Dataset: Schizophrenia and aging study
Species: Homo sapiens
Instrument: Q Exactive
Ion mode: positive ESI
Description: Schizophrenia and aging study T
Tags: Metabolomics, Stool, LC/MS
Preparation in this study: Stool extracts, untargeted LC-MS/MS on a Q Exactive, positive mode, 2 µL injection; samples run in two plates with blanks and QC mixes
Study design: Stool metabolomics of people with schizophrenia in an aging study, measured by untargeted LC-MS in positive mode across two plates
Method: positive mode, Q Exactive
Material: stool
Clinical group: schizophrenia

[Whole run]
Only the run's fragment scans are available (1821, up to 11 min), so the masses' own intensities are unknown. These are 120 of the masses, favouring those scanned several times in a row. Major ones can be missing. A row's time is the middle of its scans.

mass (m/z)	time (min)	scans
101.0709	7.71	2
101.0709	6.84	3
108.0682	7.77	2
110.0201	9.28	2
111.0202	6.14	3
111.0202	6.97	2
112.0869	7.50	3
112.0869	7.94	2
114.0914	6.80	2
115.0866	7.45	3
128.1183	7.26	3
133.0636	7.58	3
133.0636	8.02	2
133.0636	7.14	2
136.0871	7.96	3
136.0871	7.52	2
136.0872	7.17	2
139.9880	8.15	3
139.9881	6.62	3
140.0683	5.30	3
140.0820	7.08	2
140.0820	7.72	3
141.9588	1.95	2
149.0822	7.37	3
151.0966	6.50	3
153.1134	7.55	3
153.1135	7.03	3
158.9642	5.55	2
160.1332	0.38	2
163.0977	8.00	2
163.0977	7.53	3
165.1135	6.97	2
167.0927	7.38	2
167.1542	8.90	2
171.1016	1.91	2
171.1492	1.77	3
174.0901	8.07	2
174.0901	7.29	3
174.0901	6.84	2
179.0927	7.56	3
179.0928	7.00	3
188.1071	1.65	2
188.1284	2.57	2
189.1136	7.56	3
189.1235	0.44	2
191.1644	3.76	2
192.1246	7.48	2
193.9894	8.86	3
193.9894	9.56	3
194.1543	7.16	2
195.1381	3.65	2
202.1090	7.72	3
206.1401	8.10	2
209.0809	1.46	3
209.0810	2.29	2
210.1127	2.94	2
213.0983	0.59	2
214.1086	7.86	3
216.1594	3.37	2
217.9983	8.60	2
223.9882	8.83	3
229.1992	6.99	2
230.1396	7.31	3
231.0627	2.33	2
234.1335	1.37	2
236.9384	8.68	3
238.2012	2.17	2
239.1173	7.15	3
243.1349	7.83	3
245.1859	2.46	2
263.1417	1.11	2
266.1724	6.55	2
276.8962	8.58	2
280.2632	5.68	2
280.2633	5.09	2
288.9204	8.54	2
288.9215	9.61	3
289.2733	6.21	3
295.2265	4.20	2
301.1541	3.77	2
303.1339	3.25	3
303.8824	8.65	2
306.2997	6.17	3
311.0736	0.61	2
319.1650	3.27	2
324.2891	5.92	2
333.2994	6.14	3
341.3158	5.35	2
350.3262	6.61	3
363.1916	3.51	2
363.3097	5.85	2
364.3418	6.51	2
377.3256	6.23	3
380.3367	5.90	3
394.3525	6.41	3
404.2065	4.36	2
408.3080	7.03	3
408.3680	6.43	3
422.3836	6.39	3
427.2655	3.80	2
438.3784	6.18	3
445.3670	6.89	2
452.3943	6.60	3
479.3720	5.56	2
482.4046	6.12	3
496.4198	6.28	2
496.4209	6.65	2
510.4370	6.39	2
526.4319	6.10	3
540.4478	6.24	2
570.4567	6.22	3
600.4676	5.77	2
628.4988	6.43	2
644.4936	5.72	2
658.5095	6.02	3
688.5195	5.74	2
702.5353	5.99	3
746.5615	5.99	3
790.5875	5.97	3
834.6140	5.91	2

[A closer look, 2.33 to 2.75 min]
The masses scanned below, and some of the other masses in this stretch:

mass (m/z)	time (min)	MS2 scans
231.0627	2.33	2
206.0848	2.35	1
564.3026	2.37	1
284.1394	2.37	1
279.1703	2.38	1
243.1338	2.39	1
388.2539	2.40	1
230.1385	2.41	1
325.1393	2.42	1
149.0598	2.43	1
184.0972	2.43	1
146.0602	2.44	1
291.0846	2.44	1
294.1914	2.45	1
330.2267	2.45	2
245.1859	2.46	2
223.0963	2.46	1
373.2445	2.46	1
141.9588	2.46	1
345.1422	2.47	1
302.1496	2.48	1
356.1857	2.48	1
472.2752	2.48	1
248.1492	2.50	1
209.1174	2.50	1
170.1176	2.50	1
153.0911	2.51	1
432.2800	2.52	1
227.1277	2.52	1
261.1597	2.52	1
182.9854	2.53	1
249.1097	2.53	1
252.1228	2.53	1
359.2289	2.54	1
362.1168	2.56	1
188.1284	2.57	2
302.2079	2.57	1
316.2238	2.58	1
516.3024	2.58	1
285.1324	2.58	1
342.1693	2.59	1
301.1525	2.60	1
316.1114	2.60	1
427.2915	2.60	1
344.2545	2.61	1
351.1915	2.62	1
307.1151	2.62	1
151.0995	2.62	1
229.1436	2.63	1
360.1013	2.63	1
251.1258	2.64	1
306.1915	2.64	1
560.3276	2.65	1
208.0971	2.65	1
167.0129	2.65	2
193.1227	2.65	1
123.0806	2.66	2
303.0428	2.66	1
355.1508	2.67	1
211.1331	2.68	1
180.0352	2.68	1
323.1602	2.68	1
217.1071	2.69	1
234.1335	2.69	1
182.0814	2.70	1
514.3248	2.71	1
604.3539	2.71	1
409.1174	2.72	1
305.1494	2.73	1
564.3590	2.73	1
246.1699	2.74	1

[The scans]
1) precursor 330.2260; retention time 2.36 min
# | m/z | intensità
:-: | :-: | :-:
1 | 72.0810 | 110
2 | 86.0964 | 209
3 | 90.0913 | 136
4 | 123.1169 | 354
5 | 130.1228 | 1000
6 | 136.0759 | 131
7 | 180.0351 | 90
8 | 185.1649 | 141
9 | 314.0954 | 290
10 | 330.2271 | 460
Tentative composition C17H32NO5+. A better scan would help confirm this. Estimated probability 0.73.
Peaks: m/z 72.0810 C4H10N+; m/z 86.0964 C5H12N+; m/z 90.0913 C4H12NO+; m/z 123.1169 C9H15+; m/z 130.1228 C7H16NO+; m/z 136.0759 C8H10NO+; m/z 330.2271 precursor

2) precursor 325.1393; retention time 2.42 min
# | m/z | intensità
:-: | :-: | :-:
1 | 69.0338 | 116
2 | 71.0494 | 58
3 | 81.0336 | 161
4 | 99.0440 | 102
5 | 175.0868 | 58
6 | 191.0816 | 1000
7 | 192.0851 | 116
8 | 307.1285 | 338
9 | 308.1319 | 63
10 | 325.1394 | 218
Likely Quinoxalinedione + 2Methyl +, Cc1cc2[nH]c(=O)c(=O)n(CC(O)C(O)C(O)CO)c2cc1C (C15H20N2O6, [M+H]+). Estimated probability 0.84. Class: Diazanaphthalenes.
Peaks: m/z 69.0338 C4H5O+; m/z 71.0494 C4H7O+; m/z 81.0336 C5H5O+; m/z 99.0440 C5H7O2+; m/z 175.0868 C10H11N2O+; m/z 191.0816 C10H11N2O2+ (*n1c(=O)c(=O)[nH]c2cc(C)c(C)cc21); m/z 307.1285 C15H19N2O5+ (loss of H2O); m/z 325.1394 precursor
Chance of each structure for C15H20N2O6 [M+H]+: Quinoxalinedione + 2Methyl +, Cc1cc2[nH]c(=O)c(=O)n(CC(O)C(O)C(O)CO)c2cc1C 0.84; something else 0.16

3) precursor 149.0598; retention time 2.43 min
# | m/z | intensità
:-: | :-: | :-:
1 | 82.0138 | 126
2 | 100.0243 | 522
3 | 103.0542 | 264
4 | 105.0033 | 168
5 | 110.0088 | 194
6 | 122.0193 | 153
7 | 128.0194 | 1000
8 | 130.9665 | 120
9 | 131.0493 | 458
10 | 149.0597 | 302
Likely formula C9H8O2 ([M+H]+, ion C9H9O2+). Some main peaks are unassigned, so the spectrum may be mixed.

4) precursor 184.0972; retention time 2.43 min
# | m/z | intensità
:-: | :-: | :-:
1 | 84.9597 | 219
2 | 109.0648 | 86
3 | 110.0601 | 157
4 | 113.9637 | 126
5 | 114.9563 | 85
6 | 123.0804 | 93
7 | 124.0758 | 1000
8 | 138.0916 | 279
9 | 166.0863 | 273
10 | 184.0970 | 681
Likely formula C9H13NO3 ([M+H]+, ion C9H14NO3+). Estimated probability 0.88.
Peaks: m/z 109.0648 C7H9O+ (loss of C2H5NO2); m/z 110.0601 C6H8NO+ (loss of C3H6O2); m/z 123.0804 C8H11O+ (loss of CH3NO2); m/z 124.0758 C7H10NO+ (loss of C2H4O2); m/z 138.0916 C8H12NO+ (loss of CH2O2); m/z 166.0863 C9H12NO2+ (loss of H2O); m/z 184.0970 precursor
Chance of each structure for C9H13NO3 [M+H]+: CC1(C)OC(=O)C2C(=O)NCCC21 0.07; O=C(O)CC12CCCN1C(=O)CC2 (in silico) 0.04; something else 0.89

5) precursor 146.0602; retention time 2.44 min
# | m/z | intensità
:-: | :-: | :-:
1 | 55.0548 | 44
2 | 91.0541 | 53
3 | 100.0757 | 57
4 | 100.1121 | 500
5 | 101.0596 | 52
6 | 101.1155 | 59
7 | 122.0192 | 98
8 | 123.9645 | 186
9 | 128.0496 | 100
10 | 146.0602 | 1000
Composition C9H8NO+; not identified further. A better scan would help confirm this.

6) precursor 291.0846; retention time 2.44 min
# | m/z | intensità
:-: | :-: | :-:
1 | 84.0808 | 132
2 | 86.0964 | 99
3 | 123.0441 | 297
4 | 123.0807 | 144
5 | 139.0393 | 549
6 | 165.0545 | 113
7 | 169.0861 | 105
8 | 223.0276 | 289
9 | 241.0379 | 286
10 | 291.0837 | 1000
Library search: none. No confident formula. By mass alone: 169.0861 C9H13O3+, 139.0393 C7H7O3+, 123.0807 C8H11O+, 123.0441 C7H7O2+, 86.0964 C5H12N+, 84.0808 C5H10N+. Commonly read as 86.0964 (leucine or isoleucine immonium), 84.0808 (lysine or pipecolate immonium), though other structures fit.

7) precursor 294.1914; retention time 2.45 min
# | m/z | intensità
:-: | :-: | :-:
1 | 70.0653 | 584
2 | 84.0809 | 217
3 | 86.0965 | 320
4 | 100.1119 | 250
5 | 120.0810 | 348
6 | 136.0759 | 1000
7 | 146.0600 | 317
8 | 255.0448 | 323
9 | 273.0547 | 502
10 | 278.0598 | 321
Tentative composition C13H28NO6+. Another ion of the same compound would help confirm this. Estimated probability 0.59.
Peaks: m/z 70.0653 C4H8N+; m/z 84.0809 C5H10N+; m/z 86.0965 C5H12N+; m/z 100.1119 C6H14N+; m/z 120.0810 C8H10N+; m/z 136.0759 C8H10NO+; m/z 146.0600 C9H8NO+

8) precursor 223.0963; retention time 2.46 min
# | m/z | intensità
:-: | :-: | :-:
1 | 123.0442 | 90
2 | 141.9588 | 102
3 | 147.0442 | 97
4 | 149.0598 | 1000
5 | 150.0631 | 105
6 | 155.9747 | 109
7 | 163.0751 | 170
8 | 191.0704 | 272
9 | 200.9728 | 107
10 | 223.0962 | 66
Likely formula C12H14O4 ([M+H]+, ion C12H15O4+). Estimated probability 0.84.
Peaks: m/z 123.0442 C7H7O2+; m/z 147.0442 C9H7O2+ (loss of C3H8O2); m/z 149.0598 C9H9O2+ (loss of C3H6O2); m/z 163.0751 C10H11O2+ (loss of C2H4O2); m/z 191.0704 C11H11O3+ (loss of CH4O); m/z 223.0962 precursor

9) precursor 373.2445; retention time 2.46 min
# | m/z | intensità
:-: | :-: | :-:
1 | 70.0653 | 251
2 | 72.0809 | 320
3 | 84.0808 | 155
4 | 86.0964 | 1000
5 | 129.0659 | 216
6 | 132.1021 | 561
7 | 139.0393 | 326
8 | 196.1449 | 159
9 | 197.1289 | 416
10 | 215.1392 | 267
Likely formula C17H32N4O5 ([M+H]+, ion C17H33N4O5+). Estimated probability 0.94.
Peaks: m/z 70.0653 C4H8N+; m/z 72.0809 C4H10N+; m/z 84.0808 C5H10N+; m/z 86.0964 C5H12N+; m/z 129.0659 C5H9N2O2+; m/z 132.1021 C6H14NO2+; m/z 139.0393 C7H7O3+; m/z 196.1449 C10H18N3O+; m/z 197.1289 C10H17N2O2+; m/z 215.1392 C10H19N2O3+

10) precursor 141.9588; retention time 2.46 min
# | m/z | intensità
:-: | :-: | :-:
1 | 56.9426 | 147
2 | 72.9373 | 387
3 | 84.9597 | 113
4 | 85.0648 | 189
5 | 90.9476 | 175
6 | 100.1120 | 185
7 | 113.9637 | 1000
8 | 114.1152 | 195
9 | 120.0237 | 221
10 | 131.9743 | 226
Reads as inorganic or metal-containing ion. Estimated probability 0.80.

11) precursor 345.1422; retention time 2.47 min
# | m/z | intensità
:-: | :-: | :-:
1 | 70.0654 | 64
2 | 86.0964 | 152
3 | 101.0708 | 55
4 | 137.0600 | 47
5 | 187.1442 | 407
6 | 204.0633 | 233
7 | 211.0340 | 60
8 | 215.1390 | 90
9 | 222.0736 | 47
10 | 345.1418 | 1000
Composition C16H22N2NaO5+; not identified further. Another ion of the same compound would help confirm this. Estimated probability 0.95.
Peaks: m/z 70.0654 C4H8N+; m/z 86.0964 C5H12N+; m/z 101.0708 C4H9N2O+; m/z 137.0600 C8H9O2+; m/z 187.1442 C9H19N2O2+; m/z 204.0633 C9H11NNaO3+; m/z 211.0340 C8H7N2O5+; m/z 215.1390 C10H19N2O3+; m/z 222.0736 C9H13NNaO4+; m/z 345.1418 precursor

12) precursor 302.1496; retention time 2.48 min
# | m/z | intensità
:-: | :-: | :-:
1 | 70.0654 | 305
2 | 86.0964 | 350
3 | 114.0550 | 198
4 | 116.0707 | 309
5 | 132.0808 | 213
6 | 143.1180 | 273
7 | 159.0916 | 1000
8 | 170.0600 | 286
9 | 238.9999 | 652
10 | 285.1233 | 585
[M+H]+ of C16H19N3O3; a weak lead is trp-pro, NC(Cc1c[nH]c2ccccc12)C(=O)N1CCCC1C(=O)O or something close to it. Estimated probability 0.70.
Peaks: m/z 70.0654 C4H8N+; m/z 86.0964 C5H12N+; m/z 114.0550 C5H8NO2+; m/z 116.0707 C5H10NO2+; m/z 132.0808 C9H10N+; m/z 143.1180 C7H15N2O+; m/z 159.0916 C10H11N2+; m/z 170.0600 C11H8NO+; m/z 285.1233 C16H17N2O3+ (loss of NH3)

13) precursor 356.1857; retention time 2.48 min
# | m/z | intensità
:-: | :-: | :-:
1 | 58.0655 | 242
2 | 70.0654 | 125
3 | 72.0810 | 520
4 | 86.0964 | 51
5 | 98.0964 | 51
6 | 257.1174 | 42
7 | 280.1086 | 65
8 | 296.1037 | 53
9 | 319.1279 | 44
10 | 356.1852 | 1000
Composition C21H26NO4+; not identified further. Estimated probability 0.99.
Peaks: m/z 58.0655 C3H8N+; m/z 70.0654 C4H8N+; m/z 72.0810 C4H10N+; m/z 86.0964 C5H12N+; m/z 98.0964 C6H12N+; m/z 257.1174 C16H17O3+ (loss of C5H9NO); m/z 280.1086 C18H16O3+•; m/z 296.1037 C18H16O4+•; m/z 356.1852 precursor

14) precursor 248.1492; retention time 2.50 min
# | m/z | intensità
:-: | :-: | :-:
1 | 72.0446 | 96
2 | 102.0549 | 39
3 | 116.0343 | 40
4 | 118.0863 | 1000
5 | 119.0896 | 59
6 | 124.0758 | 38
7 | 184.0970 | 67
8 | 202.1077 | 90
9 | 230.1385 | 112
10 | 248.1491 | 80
Likely CCOC(=O)CCNC(=O)C(O)C(C)(C)CO (C11H21NO5, [M+H]+). Estimated probability 0.74.
Peaks: m/z 72.0446 C3H6NO+; m/z 116.0343 C4H6NO3+; m/z 118.0863 C5H12NO2+ (*NCCC(=O)OCC); m/z 184.0970 C9H14NO3+; m/z 202.1077 C9H16NO4+ (loss of C2H6O); m/z 230.1385 C11H20NO4+ (loss of H2O); m/z 248.1491 precursor
Chance of each structure for C11H21NO5 [M+H]+: CCOC(=O)CCNC(=O)C(O)C(C)(C)CO 0.74; something else 0.26

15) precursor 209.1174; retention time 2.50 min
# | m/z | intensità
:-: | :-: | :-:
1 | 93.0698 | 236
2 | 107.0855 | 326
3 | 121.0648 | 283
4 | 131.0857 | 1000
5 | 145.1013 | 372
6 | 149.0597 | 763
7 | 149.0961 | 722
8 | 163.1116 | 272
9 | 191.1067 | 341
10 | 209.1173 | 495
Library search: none. No confident formula. Neutral losses: H2O to 191.1067, CH2O2 to 163.1116, C2H4O2 to 149.0961, CH2O2 + H2O to 145.1013. By mass alone: 163.1116 C11H15O+, 149.0961 C10H13O+, 145.1013 C11H13+, 131.0857 C10H11+, 121.0648 C8H9O+, 107.0855 C8H11+, 93.0698 C7H9+.

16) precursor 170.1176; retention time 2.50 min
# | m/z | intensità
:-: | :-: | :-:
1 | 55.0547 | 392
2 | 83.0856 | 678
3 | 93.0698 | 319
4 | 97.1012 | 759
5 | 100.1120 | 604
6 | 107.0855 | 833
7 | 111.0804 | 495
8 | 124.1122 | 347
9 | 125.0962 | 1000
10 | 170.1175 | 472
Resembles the [M+H-H2O]+ spectrum of Azelaic acid (O=C(O)CCCCCCCC(=O)O, m/z 171.1016); the precursor differs by +HN -O. That gives C9H16NO2+. The scaffold is a hypothesis.
Peaks: m/z 55.0547 C4H7+; m/z 83.0856 C6H11+ (loss of C3H5NO2); m/z 93.0698 C7H9+ (loss of C2H7NO2); m/z 97.1012 C7H13+ (loss of C2H3NO2); m/z 100.1120 C6H14N+ (loss of C3H2O2); m/z 107.0855 C8H11+ (loss of CH5NO2); m/z 111.0804 C7H11O+ (loss of C2H5NO); m/z 124.1122 C8H14N+ (loss of CH2O2); m/z 125.0962 C8H13O+ (loss of CH3NO); m/z 170.1175 precursor

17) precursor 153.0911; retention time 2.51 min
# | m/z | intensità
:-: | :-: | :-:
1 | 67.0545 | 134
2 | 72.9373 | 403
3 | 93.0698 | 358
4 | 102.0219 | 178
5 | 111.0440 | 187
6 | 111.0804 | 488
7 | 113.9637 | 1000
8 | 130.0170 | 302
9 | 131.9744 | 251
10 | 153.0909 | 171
Likely formula C9H12O2 ([M+H]+, ion C9H13O2+). Some main peaks are unassigned, so the spectrum may be mixed.

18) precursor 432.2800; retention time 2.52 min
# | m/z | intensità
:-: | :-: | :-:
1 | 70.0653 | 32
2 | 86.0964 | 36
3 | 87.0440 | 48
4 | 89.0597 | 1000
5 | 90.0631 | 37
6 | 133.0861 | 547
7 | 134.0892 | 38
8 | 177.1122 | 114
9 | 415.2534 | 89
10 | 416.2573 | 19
Likely Nonaethylene glycol, OCCOCCOCCOCCOCCOCCOCCOCCOCCO (C18H38O10, [M+NH4]+). Estimated probability 0.87.
Peaks: m/z 87.0440 C4H7O2+; m/z 89.0597 C4H9O2+ (*CCOCCO); m/z 133.0861 C6H13O3+ (*CCOCCOCCO); m/z 177.1122 C8H17O4+ (*CCOCCOCCOCCO); m/z 415.2534 C18H39O10+ (loss of NH3)
Chance of each structure for C18H38O10 [M+NH4]+: Nonaethylene glycol, OCCOCCOCCOCCOCCOCCOCCOCCOCCO 0.87; something else 0.13

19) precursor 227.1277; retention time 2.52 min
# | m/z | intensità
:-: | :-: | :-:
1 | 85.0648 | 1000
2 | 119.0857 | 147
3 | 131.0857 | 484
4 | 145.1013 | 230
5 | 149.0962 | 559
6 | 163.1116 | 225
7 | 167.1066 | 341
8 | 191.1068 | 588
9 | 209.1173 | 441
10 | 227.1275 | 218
C12H18O4, [M+H]+: 12-hydroxyjasmonic acid or an isomer (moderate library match). C1CC(CC(=O)O)C(CC=CCCO)C1=O.
Peaks: m/z 85.0648 C5H9O+; m/z 119.0857 C9H11+; m/z 131.0857 C10H11+; m/z 145.1013 C11H13+; m/z 149.0962 C10H13O+ (loss of C2H6O3); m/z 163.1116 C11H15O+ (loss of CH2O2 + H2O); m/z 167.1066 C10H15O2+ (loss of C2H4O2); m/z 191.1068 C12H15O2+ (loss of 2 H2O); m/z 209.1173 C12H17O3+ (loss of H2O); m/z 227.1275 precursor

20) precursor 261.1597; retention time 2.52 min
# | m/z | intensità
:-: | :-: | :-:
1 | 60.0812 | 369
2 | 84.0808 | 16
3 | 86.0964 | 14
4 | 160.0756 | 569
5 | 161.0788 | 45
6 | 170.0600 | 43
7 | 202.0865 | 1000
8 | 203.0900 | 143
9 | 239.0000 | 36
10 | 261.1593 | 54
Likely COC(=O)C(Cc1c[nH]c2ccccc12)[N+](C)(C)C (C15H21N2O2, [M]+). Estimated probability 0.72. Class: Carboxylic acids and derivatives.
Peaks: m/z 60.0812 C3H10N+ protonated trimethylamine; m/z 160.0756 C10H10NO+; m/z 202.0865 C12H12NO2+ (*C(Cc1c[nH]c2ccccc12)C(=O)OC); m/z 261.1593 precursor
Chance of each structure for C15H21N2O2 [M]+: COC(=O)C(Cc1c[nH]c2ccccc12)[N+](C)(C)C 0.72; something else 0.28

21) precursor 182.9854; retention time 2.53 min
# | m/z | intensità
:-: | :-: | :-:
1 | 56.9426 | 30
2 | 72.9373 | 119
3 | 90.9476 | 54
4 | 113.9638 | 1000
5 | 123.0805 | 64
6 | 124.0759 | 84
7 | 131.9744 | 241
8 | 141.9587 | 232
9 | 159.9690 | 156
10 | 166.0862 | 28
Reads as inorganic or metal-containing ion. Estimated probability 0.80.

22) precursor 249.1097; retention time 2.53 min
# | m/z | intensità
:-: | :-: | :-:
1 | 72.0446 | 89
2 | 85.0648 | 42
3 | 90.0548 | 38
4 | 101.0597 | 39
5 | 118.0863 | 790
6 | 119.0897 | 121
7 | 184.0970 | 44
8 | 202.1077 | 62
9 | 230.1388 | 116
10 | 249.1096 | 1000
Appears at about the same time as scan 19, and together they fit one molecule, C12H18O4, as [M+H]+ there and [M+Na]+ here. The ion is then C12H18NaO4+.

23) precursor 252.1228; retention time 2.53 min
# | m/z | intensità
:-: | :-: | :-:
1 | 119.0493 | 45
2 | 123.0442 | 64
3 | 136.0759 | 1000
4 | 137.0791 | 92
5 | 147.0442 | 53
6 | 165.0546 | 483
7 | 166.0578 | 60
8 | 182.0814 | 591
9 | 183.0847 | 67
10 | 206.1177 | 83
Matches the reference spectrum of Tyr-C4:0. Formula C13H17NO4, ion [M+H]+, structure CCCC(=O)NC(Cc1ccc(O)cc1)C(=O)O.
Peaks: m/z 119.0493 C8H7O+; m/z 123.0442 C7H7O2+; m/z 136.0759 C8H10NO+ tyrosine immonium; m/z 147.0442 C9H7O2+; m/z 165.0546 C9H9O3+ (*C(Cc1ccc(O)cc1)C(=O)O); m/z 182.0814 C9H12NO3+ (*NC(Cc1ccc(O)cc1)C(=O)O); m/z 206.1177 C12H16NO2+ (loss of CH2O2)

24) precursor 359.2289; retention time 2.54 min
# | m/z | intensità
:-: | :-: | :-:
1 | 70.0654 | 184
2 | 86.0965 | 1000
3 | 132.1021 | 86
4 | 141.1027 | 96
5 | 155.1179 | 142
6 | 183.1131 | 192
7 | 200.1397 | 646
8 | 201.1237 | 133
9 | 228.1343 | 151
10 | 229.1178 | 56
[M+H]+ of C16H30N4O5; a weak lead is Asn-Leu-Ile, CCC(C)C(NC(=O)C(CC(C)C)NC(=O)C(N)CC(N)=O)C(=O)O or something close to it. Estimated probability 0.52.
Peaks: m/z 70.0654 C4H8N+; m/z 86.0965 C5H12N+; m/z 132.1021 C6H14NO2+; m/z 141.1027 C7H13N2O+; m/z 155.1179 C8H15N2O+; m/z 183.1131 C9H15N2O2+; m/z 200.1397 C9H18N3O2+; m/z 201.1237 C9H17N2O3+; m/z 228.1343 C10H18N3O3+; m/z 229.1178 C10H17N2O4+

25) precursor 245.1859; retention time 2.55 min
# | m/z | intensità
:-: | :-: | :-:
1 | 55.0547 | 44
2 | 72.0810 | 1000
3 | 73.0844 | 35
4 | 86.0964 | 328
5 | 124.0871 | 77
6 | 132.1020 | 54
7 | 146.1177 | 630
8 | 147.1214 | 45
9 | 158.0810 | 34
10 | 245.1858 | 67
Likely formula C12H24N2O3 ([M+H]+, ion C12H25N2O3+). Estimated probability 0.99. Class: Carboxylic acids and derivatives.
Peaks: m/z 55.0547 C4H7+; m/z 72.0810 C4H10N+; m/z 86.0964 C5H12N+; m/z 132.1020 C6H14NO2+; m/z 146.1177 C7H16NO2+ (loss of C5H9NO); m/z 245.1858 precursor
Chance of each structure for C12H24N2O3 [M+H]+: COC(=O)C(CC(C)C)NC(=O)C(N)C(C)C 0.18; something else 0.82

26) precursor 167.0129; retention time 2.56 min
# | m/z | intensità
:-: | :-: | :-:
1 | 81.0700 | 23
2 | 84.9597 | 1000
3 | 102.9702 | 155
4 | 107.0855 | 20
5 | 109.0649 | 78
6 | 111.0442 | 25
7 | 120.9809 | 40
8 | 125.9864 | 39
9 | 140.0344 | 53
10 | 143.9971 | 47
Reads as inorganic or metal-containing ion. Estimated probability 0.80.

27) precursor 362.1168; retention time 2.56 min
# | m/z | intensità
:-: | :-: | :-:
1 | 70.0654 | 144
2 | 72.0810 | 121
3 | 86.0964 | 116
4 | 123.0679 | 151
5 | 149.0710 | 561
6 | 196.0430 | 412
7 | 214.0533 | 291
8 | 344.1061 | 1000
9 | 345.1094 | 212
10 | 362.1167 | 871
Likely formula C17H19N3O4S ([M+H]+, ion C17H20N3O4S+). Estimated probability 0.99. Class: Benzimidazoles.
Peaks: m/z 70.0654 C4H8N+; m/z 72.0810 C4H10N+; m/z 86.0964 C5H12N+; m/z 123.0679 C7H9NO+•; m/z 149.0710 C8H9N2O+; m/z 196.0430 C9H10NO2S+; m/z 214.0533 C9H12NO3S+; m/z 344.1061 C17H18N3O3S+ (loss of H2O); m/z 362.1167 precursor

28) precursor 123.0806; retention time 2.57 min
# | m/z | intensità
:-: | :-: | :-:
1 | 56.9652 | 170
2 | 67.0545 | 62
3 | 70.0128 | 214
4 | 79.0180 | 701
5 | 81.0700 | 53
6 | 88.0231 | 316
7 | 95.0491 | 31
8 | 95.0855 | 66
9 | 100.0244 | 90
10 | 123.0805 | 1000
Likely formula C8H10O ([M+H]+, ion C8H11O+).

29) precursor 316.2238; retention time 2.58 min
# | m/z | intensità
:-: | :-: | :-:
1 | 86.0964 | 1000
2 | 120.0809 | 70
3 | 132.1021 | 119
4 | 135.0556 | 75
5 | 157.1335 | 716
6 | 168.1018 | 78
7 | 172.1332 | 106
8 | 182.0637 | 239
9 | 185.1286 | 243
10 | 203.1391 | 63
Tentative composition C15H30N3O4+. A better scan would help confirm this. Estimated probability 0.70.
Peaks: m/z 86.0964 C5H12N+; m/z 120.0809 C8H10N+; m/z 132.1021 C6H14NO2+; m/z 135.0556 C7H7N2O+; m/z 157.1335 C8H17N2O+; m/z 168.1018 C9H14NO2+; m/z 172.1332 C9H18NO2+; m/z 185.1286 C9H17N2O2+; m/z 203.1391 C9H19N2O3+
Chance of each structure for C15H29N3O4 [M+H]+: Ala-Ile-Ile, CCC(C)C(NC(=O)C(NC(=O)C(C)N)C(C)CC)C(=O)O 0.05; Ala-Ile-Leu, CCC(C)C(NC(=O)C(C)N)C(=O)NC(CC(C)C)C(=O)O 0.04; Ala-Leu-Ile, CCC(C)C(NC(=O)C(CC(C)C)NC(=O)C(C)N)C(=O)O 0.03; something else 0.88

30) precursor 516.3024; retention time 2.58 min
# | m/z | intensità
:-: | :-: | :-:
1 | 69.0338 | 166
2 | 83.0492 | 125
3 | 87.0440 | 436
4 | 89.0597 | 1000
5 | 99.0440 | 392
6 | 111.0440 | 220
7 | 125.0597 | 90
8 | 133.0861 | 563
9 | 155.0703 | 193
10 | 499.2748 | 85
Tentative composition C22H46NO12+. Estimated probability 0.69.
Peaks: m/z 69.0338 C4H5O+; m/z 83.0492 C5H7O+; m/z 87.0440 C4H7O2+; m/z 89.0597 C4H9O2+; m/z 99.0440 C5H7O2+; m/z 111.0440 C6H7O2+; m/z 125.0597 C7H9O2+; m/z 133.0861 C6H13O3+; m/z 155.0703 C8H11O3+; m/z 499.2748 C22H43O12+ (loss of NH3)
Chance of each structure for C22H42O12 [M+NH4]+: OCCOCCOCCOCCOC1COC2C(OCCOCCOCCOCCO)COC12 0.28; O=C(CCCCC(=O)OCCOCCOCCOCCO)OCCOCCOCCOCCO 0.06; OCCOCCOCCOCCOCCOC1COC2C(OCCOCCOCCO)COC12 (in silico) 0.03; something else 0.63

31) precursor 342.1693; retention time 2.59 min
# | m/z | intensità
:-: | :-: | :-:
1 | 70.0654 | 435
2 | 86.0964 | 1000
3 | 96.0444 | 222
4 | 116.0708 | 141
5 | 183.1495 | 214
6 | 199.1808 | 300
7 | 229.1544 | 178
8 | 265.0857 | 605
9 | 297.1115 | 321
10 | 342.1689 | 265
Composition C20H24NO4+; not identified further. Estimated probability 0.98.
Peaks: m/z 70.0654 C4H8N+; m/z 86.0964 C5H12N+; m/z 96.0444 C5H6NO+; m/z 116.0708 C5H10NO2+; m/z 265.0857 C17H13O3+; m/z 297.1115 C18H17O4+ (loss of C2H7N); m/z 342.1689 precursor

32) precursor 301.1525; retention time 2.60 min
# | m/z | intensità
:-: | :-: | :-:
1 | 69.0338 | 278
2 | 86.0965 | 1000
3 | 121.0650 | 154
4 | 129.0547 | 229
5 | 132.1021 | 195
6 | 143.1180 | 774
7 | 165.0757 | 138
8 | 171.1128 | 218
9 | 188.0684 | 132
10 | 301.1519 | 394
Likely formula C15H22N2O3 ([M+Na]+, ion C15H22N2NaO3+). Estimated probability 0.70. Class: Carboxylic acids and derivatives. Another ion of the same compound would help confirm this.
Peaks: m/z 69.0338 C4H5O+; m/z 86.0965 C5H12N+; m/z 121.0650 C8H9O+; m/z 129.0547 C6H9O3+; m/z 132.1021 C6H14NO2+; m/z 143.1180 C7H15N2O+; m/z 171.1128 C8H15N2O2+; m/z 188.0684 C9H11NNaO2+; m/z 301.1519 precursor

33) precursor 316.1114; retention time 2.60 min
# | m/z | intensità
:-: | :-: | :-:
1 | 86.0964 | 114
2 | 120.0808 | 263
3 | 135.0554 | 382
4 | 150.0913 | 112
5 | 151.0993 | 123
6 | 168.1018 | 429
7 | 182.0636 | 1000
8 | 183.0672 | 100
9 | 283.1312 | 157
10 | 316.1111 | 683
Likely 5-O-Desmethyl Omeprazole Sulfide, COc1c(C)cnc(CSc2nc3ccc(O)cc3[nH]2)c1C (C16H17N3O2S, [M+H]+). Estimated probability 0.77. Class: Benzimidazoles.
Peaks: m/z 86.0964 C5H12N+; m/z 120.0808 C8H10N+; m/z 135.0554 C7H7N2O+ (*c1nc2ccc(O)cc2[nH]1); m/z 150.0913 C9H12NO+ (*Cc1ncc(C)c(OC)c1C); m/z 151.0993 C9H13NO+•; m/z 168.1018 C9H14NO2+; m/z 182.0636 C9H12NOS+ (*SCc1ncc(C)c(OC)c1C); m/z 283.1312 C16H17N3O2+•; m/z 316.1111 precursor
Chance of each structure for C16H17N3O2S [M+H]+: 5-O-Desmethyl Omeprazole Sulfide, COc1c(C)cnc(CSc2nc3ccc(O)cc3[nH]2)c1C 0.77; something else 0.23

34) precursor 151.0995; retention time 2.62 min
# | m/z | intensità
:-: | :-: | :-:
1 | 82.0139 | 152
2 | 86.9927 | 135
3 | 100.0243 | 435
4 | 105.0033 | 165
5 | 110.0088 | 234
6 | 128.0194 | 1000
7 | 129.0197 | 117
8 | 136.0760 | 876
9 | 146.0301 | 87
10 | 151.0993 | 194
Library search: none. No confident formula. By mass alone: 136.0760 C8H10NO+. Commonly read as 136.0760 (tyrosine immonium), though other structures fit.

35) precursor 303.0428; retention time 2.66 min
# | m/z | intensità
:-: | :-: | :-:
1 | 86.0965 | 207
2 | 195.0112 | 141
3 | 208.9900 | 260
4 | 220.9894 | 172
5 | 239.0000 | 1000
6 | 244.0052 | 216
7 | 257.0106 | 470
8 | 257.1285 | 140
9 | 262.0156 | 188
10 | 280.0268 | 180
Reads as iron adduct ion (FeC13H15N2O3+). Estimated probability 0.80.

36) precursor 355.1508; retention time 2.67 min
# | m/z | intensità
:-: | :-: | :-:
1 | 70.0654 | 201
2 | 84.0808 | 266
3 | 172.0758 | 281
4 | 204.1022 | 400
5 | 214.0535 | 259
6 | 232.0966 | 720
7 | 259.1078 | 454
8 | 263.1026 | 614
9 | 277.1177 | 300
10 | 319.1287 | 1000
Likely formula C16H22N2O7 ([M+H]+, ion C16H23N2O7+). Estimated probability 0.72.
Peaks: m/z 70.0654 C4H8N+; m/z 84.0808 C5H10N+; m/z 172.0758 C11H10NO+; m/z 204.1022 C12H14NO2+; m/z 232.0966 C13H14NO3+; m/z 259.1078 C14H15N2O3+; m/z 263.1026 C13H15N2O4+ (loss of C3H8O3); m/z 277.1177 C14H17N2O4+ (loss of C2H6O3); m/z 319.1287 C16H19N2O5+ (loss of 2 H2O)

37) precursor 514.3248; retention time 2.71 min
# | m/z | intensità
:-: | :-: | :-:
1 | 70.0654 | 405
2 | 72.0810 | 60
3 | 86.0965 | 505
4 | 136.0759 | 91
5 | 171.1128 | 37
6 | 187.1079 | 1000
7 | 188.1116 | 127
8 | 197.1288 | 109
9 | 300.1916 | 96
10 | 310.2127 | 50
Tentative composition C24H44N5O7+. Estimated probability 0.67.
Peaks: m/z 70.0654 C4H8N+; m/z 72.0810 C4H10N+; m/z 86.0965 C5H12N+; m/z 136.0759 C8H10NO+; m/z 187.1079 C8H15N2O3+; m/z 197.1288 C10H17N2O2+; m/z 300.1916 C14H26N3O4+; m/z 310.2127 C16H28N3O3+

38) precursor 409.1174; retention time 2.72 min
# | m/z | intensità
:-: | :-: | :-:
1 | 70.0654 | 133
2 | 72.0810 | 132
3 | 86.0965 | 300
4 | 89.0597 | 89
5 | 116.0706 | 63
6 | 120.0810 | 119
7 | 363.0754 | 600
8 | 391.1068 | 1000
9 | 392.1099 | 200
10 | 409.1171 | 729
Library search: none. Tentative formulas, best first: C17H21N4O6S+ 0.43; C25H17N2O4+ 0.42. Neutral losses: H2O to 391.1068, C2H6O to 363.0754. By mass alone: 120.0810 C8H10N+, 116.0706 C5H10NO2+, 89.0597 C4H9O2+, 86.0965 C5H12N+, 72.0810 C4H10N+, 70.0654 C4H8N+. Commonly read as 86.0965 (leucine or isoleucine immonium), though other structures fit.

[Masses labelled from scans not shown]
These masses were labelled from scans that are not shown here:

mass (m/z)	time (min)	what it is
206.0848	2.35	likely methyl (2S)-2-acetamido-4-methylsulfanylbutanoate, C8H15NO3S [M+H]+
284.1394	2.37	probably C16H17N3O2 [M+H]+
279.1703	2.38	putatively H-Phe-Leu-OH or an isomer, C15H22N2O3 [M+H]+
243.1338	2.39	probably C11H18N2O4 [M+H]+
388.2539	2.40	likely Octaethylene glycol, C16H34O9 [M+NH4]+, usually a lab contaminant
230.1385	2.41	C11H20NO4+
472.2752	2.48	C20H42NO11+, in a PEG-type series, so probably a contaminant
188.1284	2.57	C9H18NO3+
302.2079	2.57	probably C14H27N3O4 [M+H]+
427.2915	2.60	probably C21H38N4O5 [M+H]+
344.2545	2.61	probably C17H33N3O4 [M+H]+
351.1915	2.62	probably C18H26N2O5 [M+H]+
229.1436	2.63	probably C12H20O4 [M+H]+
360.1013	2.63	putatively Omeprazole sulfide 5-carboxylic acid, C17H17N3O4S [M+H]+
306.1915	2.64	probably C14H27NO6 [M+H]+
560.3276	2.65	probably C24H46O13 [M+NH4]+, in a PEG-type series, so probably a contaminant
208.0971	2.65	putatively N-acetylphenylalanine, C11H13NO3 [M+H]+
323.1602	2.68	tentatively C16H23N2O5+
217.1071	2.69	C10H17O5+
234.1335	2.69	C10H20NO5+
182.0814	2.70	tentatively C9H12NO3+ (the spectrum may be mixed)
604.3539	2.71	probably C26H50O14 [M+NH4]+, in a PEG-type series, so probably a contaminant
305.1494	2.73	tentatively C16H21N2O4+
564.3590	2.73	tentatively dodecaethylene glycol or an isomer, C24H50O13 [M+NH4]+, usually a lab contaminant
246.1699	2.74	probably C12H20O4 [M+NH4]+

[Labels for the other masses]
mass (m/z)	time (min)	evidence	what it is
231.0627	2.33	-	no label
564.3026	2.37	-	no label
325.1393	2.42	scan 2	likely Quinoxalinedione + 2Methyl +, C15H20N2O6 [M+H]+
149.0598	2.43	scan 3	probably C9H8O2 [M+H]+ (the spectrum may be mixed)
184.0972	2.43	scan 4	probably C9H13NO3 [M+H]+
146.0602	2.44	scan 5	probably C9H8NO+
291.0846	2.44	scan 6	no label
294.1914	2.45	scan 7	tentatively C13H28NO6+
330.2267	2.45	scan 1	tentatively C17H32NO5+
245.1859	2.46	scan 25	probably C12H24N2O3 [M+H]+
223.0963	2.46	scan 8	probably C12H14O4 [M+H]+
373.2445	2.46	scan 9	probably C17H32N4O5 [M+H]+
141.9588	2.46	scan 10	probably an inorganic or metal-containing ion
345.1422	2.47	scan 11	probably C16H22N2NaO5+
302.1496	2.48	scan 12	tentatively trp-pro or an isomer, C16H19N3O3 [M+H]+
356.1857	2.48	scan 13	C21H26NO4+
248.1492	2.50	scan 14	likely CCOC(=O)CCNC(=O)C(O)C(C)(C)CO, C11H21NO5 [M+H]+
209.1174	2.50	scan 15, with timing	probably [M+H-H2O]+ of the molecule that gives 227.1277 (tentatively 12-hydroxyjasmonic acid or an isomer)
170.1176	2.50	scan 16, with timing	probably [M+NH4]+ of the molecule that gives 153.0911 (C9H12O2)
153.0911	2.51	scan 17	probably C9H12O2 [M+H]+ (the spectrum may be mixed)
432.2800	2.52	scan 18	likely Nonaethylene glycol, C18H38O10 [M+NH4]+, usually a lab contaminant
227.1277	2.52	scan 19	tentatively 12-hydroxyjasmonic acid or an isomer, C12H18O4 [M+H]+
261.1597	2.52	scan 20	likely COC(=O)C(Cc1c[nH]c2ccccc12)[N+](C)(C)C, C15H21N2O2 [M]+
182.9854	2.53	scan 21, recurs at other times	probably an inorganic or metal-containing ion (perhaps background, or a peak's tail)
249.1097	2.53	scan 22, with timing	probably [M+Na]+ of the molecule that gives 227.1277 (tentatively 12-hydroxyjasmonic acid or an isomer)
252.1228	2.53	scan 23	putatively Tyr-C4:0, C13H17NO4 [M+H]+
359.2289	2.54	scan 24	tentatively Asn-Leu-Ile or an isomer, C16H30N4O5 [M+H]+
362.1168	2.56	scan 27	probably C17H19N3O4S [M+H]+
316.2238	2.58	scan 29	tentatively C15H30N3O4+
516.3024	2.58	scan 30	tentatively C22H46NO12+, in a PEG-type series, so probably a contaminant
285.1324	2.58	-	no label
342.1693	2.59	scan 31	C20H24NO4+
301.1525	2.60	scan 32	probably C15H22N2O3 [M+Na]+
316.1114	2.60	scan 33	likely 5-O-Desmethyl Omeprazole Sulfide, C16H17N3O2S [M+H]+
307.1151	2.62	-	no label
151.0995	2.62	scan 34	no label
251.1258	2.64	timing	probably [M+Na]+ of the molecule that gives 229.1436 (C12H20O4)
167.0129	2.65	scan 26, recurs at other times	probably an inorganic or metal-containing ion (perhaps background, or a peak's tail)
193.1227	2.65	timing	probably [M+H-2H2O]+ of the molecule that gives 229.1436 (C12H20O4)
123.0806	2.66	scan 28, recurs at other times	probably C8H10O [M+H]+ (perhaps background, or a peak's tail)
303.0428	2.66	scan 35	probably an iron adduct ion
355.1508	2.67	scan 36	probably C16H22N2O7 [M+H]+
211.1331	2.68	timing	probably [M+H-H2O]+ of the molecule that gives 229.1436 (C12H20O4)
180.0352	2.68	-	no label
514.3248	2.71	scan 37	tentatively C24H44N5O7+
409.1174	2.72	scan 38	no label

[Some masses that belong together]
- At 2.51 min, 2 masses probably come from one molecule, C9H12O2: 153.0911 [M+H]+ and 170.1176 [M+NH4]+.
- At 2.52 min, 3 masses probably come from one molecule, tentatively 12-hydroxyjasmonic acid or an isomer (C12H18O4): 227.1277 [M+H]+, 249.1097 [M+Na]+ and 209.1174 [M+H-H2O]+.
- At 2.63 min, 4 masses probably come from one molecule, C12H20O4: 229.1436 [M+H]+, 251.1258 [M+Na]+, 211.1331 [M+H-H2O]+ and 193.1227 [M+H-2H2O]+.